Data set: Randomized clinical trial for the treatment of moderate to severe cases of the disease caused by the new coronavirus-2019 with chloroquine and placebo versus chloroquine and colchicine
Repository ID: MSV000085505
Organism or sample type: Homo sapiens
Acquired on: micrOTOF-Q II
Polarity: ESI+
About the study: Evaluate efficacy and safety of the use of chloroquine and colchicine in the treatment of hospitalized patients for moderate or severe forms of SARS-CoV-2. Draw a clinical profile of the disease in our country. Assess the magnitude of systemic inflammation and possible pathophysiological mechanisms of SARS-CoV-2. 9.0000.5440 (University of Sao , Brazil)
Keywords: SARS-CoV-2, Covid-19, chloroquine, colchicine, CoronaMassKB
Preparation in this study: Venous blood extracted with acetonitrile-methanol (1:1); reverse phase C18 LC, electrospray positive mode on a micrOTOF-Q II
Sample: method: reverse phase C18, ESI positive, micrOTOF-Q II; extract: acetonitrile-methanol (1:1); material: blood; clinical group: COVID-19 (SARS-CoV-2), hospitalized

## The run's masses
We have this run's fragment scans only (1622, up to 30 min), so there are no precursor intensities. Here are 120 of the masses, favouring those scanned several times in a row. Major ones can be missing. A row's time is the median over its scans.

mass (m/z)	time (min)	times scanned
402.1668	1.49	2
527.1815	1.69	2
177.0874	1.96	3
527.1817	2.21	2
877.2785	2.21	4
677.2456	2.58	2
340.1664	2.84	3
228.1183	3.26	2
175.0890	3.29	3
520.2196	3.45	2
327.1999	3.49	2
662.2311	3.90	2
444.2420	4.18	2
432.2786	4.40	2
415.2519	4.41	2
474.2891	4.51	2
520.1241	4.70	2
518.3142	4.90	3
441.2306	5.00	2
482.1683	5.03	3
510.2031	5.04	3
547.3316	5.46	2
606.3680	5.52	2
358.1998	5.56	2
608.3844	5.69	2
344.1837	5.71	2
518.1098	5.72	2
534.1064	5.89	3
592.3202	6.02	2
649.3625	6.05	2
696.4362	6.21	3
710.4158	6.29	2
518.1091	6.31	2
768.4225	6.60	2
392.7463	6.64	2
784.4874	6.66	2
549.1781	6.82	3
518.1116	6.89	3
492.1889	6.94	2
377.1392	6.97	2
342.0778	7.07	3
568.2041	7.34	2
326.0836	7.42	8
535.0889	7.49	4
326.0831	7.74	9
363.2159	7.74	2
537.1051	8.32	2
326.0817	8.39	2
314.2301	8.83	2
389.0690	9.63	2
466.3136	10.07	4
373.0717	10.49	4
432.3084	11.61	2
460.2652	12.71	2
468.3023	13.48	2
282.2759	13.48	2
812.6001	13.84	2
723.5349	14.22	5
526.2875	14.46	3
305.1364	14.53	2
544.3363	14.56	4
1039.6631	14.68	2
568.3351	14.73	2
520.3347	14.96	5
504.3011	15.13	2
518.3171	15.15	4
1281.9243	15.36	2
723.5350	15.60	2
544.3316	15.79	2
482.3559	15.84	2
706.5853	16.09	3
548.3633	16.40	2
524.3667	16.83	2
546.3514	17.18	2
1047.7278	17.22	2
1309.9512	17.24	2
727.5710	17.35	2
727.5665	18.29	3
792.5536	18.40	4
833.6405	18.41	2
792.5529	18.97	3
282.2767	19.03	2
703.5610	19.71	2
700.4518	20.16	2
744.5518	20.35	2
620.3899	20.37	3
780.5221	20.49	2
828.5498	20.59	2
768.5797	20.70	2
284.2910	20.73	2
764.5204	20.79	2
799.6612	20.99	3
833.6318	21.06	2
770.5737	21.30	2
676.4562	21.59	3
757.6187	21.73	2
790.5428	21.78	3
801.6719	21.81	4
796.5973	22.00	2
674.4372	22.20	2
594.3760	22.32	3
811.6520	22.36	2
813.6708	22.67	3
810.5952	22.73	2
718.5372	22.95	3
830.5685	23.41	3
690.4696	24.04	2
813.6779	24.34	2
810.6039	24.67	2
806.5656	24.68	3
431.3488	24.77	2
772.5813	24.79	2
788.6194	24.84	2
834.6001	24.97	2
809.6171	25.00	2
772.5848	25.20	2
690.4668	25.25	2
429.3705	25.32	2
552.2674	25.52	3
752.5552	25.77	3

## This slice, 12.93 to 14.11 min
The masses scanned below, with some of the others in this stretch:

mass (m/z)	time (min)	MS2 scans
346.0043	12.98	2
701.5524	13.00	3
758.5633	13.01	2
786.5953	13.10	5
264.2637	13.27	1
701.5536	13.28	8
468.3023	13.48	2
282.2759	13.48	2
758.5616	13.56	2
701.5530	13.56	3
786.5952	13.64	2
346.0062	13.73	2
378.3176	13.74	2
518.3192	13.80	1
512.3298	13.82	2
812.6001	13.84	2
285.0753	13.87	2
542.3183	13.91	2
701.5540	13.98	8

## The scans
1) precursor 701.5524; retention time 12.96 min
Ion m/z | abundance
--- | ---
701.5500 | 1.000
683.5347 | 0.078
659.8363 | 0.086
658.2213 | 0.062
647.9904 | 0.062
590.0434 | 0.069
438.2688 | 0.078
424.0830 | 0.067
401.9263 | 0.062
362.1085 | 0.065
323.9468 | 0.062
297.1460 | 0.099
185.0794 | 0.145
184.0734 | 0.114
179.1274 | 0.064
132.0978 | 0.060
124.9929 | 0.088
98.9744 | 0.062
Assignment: Lipid: SM 34:2;O2 (C39H77N2O6P, [M+H]+).

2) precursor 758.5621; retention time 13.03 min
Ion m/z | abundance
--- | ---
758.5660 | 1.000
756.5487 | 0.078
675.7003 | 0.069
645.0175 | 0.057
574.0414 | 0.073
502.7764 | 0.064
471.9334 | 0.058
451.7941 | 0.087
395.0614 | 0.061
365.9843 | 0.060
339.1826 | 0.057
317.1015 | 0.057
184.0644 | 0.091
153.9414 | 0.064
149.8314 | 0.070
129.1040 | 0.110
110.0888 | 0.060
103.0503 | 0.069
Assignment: Best ion formula, uncertain: C42H81NO8P+. This scan alone may not settle the call.

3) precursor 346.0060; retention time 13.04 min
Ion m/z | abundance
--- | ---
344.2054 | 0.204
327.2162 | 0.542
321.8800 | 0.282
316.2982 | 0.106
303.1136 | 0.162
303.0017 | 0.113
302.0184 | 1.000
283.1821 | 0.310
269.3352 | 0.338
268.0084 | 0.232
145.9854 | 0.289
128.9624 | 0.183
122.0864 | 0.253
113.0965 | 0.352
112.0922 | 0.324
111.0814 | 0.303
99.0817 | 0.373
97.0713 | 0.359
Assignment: Mass differences fit HNCO to 303.0017, CO2 to 302.0184. Small ions: 111.0814 C7H11O+, 99.0817 C6H11O+. Formula: undetermined. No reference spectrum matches.

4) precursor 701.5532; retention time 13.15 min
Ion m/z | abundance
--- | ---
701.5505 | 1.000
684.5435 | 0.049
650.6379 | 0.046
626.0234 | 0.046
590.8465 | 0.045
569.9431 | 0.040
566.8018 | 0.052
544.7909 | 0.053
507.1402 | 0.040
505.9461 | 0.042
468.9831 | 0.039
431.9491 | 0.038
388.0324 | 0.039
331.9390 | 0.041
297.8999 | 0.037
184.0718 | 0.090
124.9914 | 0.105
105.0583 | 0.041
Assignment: Fragments are those of a sphingomyelin. Mass fits SM 34:2;O2, C39H77N2O6P, as [M+H]+.
Peak formulas, by exact mass:
- 184.0718 = C5H15NO4P+
- 701.5505 = C39H78N2O6P+ precursor

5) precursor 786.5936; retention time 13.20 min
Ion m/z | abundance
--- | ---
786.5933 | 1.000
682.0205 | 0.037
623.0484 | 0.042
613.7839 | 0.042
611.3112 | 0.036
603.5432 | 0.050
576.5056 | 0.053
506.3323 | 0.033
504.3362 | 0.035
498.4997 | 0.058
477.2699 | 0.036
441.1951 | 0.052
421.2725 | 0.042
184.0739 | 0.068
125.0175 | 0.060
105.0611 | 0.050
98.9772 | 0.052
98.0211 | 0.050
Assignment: phosphatidylcholine; PC 36:2; C44H84NO8P; [M+H]+. Sum composition; the individual chains are not resolved.
Peak formulas, by exact mass:
- 498.4997 = C35H64N+
- 576.5056 = C33H71NO4P+
- 786.5933 = C44H85NO8P+ precursor

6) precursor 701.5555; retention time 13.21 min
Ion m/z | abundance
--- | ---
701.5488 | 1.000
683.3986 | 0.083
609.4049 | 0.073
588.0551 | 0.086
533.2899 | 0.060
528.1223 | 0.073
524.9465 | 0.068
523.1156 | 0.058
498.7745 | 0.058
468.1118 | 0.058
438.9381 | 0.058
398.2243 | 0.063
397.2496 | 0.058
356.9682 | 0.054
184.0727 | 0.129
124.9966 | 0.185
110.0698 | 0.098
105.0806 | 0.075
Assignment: Fragments are those of a sphingomyelin. Mass fits SM 34:2;O2, C39H77N2O6P, as [M+H]+.
Peak formulas, by exact mass:
- 124.9966 = C4HN2O3+
- 184.0727 = C5H15NO4P+
- 701.5488 = C39H78N2O6P+ precursor

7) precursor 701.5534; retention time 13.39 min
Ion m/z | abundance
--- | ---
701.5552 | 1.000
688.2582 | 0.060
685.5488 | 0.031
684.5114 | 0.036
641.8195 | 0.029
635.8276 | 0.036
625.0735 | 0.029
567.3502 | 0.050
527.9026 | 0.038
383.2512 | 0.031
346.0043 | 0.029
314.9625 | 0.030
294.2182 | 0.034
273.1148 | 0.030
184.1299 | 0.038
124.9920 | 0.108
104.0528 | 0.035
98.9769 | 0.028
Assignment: Best ion formula, uncertain: C39H78N2O6P+. This scan alone may not settle the call.

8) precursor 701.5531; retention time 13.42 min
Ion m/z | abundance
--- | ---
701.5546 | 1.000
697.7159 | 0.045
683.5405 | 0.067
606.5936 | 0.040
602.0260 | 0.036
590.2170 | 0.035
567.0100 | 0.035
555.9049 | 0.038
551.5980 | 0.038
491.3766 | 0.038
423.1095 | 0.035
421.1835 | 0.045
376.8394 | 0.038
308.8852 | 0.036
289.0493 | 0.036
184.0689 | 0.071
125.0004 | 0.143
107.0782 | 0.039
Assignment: Best ion formula, uncertain: C39H78N2O6P+.

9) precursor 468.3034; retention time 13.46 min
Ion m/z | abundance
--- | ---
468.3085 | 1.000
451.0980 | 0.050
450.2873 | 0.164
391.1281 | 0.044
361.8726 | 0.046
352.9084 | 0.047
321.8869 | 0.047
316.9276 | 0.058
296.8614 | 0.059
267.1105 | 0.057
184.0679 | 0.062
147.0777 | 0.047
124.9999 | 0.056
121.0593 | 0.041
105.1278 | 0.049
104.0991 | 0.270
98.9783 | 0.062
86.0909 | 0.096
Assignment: Best ion formula, uncertain: C22H47NO7P+. This scan alone may not settle the call.

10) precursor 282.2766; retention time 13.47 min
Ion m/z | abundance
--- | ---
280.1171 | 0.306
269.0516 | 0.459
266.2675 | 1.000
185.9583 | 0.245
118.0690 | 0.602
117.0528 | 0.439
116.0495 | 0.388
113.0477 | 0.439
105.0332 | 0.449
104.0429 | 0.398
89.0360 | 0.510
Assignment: Formula: undetermined. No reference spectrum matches.

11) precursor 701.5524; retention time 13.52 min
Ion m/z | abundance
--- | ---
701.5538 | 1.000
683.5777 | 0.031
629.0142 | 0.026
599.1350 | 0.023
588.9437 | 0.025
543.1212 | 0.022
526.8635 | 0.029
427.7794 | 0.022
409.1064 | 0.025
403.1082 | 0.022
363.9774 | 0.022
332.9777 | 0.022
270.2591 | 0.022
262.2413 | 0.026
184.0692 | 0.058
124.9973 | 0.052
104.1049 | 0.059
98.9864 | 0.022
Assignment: Best ion formula, uncertain: C39H78N2O6P+. This scan alone may not settle the call.

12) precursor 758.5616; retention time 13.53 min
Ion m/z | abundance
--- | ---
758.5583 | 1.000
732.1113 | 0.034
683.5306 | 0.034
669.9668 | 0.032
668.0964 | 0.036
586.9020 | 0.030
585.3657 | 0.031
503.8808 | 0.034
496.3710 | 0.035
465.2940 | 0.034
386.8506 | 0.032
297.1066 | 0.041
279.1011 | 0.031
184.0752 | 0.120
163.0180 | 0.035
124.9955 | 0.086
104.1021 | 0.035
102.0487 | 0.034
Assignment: Best ion formula, uncertain: C42H81NO8P+. This scan alone may not settle the call.

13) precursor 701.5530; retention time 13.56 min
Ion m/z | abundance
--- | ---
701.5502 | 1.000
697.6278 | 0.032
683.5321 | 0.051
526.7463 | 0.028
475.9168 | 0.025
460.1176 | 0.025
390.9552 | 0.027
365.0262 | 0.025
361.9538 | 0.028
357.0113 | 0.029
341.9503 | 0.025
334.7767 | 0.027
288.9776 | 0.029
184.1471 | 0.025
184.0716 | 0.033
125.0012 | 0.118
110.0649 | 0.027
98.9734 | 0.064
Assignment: Best ion formula, uncertain: C39H78N2O6P+. This scan alone may not settle the call.

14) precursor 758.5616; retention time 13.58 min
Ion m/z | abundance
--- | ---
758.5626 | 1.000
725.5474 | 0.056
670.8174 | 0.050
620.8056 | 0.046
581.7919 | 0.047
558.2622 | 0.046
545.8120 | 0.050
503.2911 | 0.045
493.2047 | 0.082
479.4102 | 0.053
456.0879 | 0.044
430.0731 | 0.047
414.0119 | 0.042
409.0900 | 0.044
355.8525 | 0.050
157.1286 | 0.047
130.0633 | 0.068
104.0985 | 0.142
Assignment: Best ion formula, uncertain: C42H81NO8P+. This scan alone may not settle the call.

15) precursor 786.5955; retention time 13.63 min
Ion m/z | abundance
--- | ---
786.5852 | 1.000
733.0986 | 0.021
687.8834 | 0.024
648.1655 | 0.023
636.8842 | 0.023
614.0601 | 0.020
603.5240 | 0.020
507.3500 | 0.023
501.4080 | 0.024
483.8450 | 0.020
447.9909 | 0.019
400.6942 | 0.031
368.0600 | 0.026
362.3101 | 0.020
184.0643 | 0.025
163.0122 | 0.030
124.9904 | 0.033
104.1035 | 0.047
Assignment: Best ion formula, uncertain: C44H85NO8P+. This scan alone may not settle the call.

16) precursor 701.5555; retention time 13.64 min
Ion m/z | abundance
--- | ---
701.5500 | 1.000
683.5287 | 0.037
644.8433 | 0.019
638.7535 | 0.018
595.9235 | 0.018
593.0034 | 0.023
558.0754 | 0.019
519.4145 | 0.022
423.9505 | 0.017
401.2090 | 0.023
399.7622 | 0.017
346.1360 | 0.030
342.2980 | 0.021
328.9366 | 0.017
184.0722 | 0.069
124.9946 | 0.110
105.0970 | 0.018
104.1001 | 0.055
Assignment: [M+H]+ of SM 34:2;O2, C39H77N2O6P (rule-based lipid annotation).
Peak formulas, by exact mass:
- 184.0722 = C5H15NO4P+
- 342.2980 = C20H40NO3+
- 519.4145 = C29H60O5P+
- 701.5500 = C39H78N2O6P+ precursor

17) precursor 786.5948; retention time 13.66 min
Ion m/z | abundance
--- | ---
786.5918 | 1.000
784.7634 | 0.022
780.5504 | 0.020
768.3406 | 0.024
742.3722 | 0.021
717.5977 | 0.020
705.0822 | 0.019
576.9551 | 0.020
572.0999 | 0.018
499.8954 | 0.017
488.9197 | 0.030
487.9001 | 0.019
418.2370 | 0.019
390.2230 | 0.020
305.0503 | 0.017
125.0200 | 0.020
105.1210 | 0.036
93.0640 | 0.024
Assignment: Best ion formula, uncertain: C44H85NO8P+. This scan alone may not settle the call.

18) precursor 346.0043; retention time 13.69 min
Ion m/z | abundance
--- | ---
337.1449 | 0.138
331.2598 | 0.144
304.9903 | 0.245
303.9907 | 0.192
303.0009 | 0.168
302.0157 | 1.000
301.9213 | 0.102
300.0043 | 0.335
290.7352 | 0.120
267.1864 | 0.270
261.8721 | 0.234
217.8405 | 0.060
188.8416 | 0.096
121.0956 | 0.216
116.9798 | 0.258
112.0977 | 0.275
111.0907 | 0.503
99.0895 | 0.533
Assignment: Mass differences fit HNCO to 303.0009, CO2 to 302.0157. Small ions: 121.0956 C4H13N2O2+. Formula: undetermined. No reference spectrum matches.

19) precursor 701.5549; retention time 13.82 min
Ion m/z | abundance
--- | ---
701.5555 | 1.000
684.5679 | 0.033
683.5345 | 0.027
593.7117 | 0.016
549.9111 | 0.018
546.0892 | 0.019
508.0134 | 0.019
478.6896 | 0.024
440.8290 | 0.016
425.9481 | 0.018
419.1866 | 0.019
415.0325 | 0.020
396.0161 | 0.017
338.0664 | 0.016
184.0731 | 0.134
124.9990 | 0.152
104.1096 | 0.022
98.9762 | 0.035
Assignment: Fragments are those of a sphingomyelin. Mass fits SM 34:2;O2, C39H77N2O6P, as [M+H]+. Sum composition; the individual chains are not resolved.
Peak formulas, by exact mass:
- 184.0731 = C5H15NO4P+
- 701.5555 = C39H78N2O6P+ precursor

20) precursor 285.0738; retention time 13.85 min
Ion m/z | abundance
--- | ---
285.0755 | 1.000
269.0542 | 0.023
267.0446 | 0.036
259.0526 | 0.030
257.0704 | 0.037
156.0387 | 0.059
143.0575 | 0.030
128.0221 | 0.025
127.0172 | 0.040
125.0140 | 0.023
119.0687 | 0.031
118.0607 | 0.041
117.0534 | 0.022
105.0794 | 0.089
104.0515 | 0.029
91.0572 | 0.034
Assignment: Small ions: 119.0687 C5H11O3+, 117.0534 C5H9O3+. Formula: undetermined. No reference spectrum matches.

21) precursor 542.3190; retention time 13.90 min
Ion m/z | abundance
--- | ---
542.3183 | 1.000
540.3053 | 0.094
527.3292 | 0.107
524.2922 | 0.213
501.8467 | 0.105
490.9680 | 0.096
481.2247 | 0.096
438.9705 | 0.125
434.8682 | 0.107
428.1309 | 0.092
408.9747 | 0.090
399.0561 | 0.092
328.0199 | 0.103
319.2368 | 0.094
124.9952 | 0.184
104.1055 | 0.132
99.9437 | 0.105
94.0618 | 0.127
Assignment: Small ions: 104.1055 C5H14NO+. Formula: undetermined. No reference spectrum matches.

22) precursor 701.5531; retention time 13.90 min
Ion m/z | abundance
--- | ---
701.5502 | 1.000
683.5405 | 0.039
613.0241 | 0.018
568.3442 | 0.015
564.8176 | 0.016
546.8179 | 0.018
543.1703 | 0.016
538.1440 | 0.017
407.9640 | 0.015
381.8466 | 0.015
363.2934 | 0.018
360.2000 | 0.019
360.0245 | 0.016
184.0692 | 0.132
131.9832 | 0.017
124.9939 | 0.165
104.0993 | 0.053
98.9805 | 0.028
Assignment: Best ion formula, uncertain: C39H78N2O6P+. This scan alone may not settle the call.

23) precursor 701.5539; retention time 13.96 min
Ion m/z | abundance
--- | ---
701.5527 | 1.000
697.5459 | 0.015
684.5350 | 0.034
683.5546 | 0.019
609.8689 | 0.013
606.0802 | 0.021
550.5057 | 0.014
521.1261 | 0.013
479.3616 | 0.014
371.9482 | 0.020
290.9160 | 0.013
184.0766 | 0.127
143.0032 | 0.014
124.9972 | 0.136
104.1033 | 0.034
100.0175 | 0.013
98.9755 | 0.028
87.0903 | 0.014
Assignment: Likely formula C39H77N2O6P ([M+H]+, ion C39H78N2O6P+). Likely class: Sphingolipids.
Peak formulas, by exact mass:
- 87.0903 = C4H11N2+
- 124.9972 = C4HN2O3+
- 184.0766 = C12H10NO+
- 479.3616 = C24H52N2O5P+
- 684.5350 = C39H75NO6P+ loss of NH3
- 701.5527 = C39H78N2O6P+ precursor

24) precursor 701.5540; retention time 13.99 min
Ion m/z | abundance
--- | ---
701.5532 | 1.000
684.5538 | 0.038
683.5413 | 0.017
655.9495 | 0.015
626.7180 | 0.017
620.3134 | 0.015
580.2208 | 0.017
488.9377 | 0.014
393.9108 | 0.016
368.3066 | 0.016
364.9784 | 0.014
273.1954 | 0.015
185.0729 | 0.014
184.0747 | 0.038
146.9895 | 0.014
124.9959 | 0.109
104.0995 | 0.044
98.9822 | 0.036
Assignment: Best ion formula, uncertain: C39H78N2O6P+.

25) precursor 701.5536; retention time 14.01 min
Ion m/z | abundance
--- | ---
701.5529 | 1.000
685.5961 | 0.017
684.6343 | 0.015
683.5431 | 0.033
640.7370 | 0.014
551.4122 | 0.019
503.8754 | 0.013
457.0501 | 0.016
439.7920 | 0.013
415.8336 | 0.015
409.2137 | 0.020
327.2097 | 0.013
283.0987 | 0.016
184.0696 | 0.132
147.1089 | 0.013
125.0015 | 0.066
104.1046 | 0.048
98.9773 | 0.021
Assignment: Best ion formula, uncertain: C39H78N2O6P+.

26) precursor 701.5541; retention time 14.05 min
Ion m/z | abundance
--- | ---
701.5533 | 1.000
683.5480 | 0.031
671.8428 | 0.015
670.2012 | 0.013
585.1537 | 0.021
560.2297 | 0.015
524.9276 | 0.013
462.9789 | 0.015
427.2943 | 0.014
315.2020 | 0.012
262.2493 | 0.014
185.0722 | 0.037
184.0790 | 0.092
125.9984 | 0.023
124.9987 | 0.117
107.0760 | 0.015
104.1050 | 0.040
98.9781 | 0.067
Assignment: Tentatively the lipid SM 34:2;O2 (C39H77N2O6P, [M+H]+). This scan alone may not settle the call.
Peak formulas, by exact mass:
- 104.1050 = C5H14NO+
- 262.2493 = C18H32N+
- 315.2020 = C12H32N2O5P+
- 683.5480 = C39H76N2O5P+ loss of H2O
- 701.5533 = C39H78N2O6P+ precursor

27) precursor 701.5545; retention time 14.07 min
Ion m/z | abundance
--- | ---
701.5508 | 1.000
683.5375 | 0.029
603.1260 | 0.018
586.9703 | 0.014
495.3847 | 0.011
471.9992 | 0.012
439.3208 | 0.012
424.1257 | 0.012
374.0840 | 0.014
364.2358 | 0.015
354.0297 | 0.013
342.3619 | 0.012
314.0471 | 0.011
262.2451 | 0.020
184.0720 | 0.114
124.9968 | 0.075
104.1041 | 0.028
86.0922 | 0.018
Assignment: Fragments are those of a sphingomyelin. Mass fits SM 34:2;O2, C39H77N2O6P, as [M+H]+.
Peak formulas, by exact mass:
- 124.9968 = C4HN2O3+
- 184.0720 = C5H15NO4P+
- 701.5508 = C39H78N2O6P+ precursor

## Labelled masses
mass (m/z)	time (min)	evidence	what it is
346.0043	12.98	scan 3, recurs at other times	unknown (perhaps background, or a peak's tail)
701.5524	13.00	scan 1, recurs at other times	SM 34:2;O2, C39H77N2O6P [M+H]+ (perhaps background, or a peak's tail)
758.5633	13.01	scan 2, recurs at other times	tentatively C42H81NO8P+ (perhaps background, or a peak's tail)
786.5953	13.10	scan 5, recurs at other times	PC 36:2, C44H84NO8P [M+H]+ (perhaps background, or a peak's tail)
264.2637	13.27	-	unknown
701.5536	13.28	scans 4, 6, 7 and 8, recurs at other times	SM 34:2;O2, C39H77N2O6P [M+H]+ (perhaps background, or a peak's tail)
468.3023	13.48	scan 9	tentatively C22H47NO7P+
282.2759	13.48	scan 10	unknown
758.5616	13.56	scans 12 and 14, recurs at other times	tentatively C42H81NO8P+ (perhaps background, or a peak's tail)
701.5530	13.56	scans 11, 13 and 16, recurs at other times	SM 34:2;O2, C39H77N2O6P [M+H]+ (perhaps background, or a peak's tail)
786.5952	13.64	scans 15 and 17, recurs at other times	tentatively C44H85NO8P+ (perhaps background, or a peak's tail)
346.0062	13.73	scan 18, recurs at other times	unknown (perhaps background, or a peak's tail)
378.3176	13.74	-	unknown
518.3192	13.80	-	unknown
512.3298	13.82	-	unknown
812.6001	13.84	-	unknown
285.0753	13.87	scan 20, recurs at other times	unknown (perhaps background, or a peak's tail)
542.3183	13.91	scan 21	unknown
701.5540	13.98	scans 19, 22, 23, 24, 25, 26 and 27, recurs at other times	SM 34:2;O2, C39H77N2O6P [M+H]+ (perhaps background, or a peak's tail)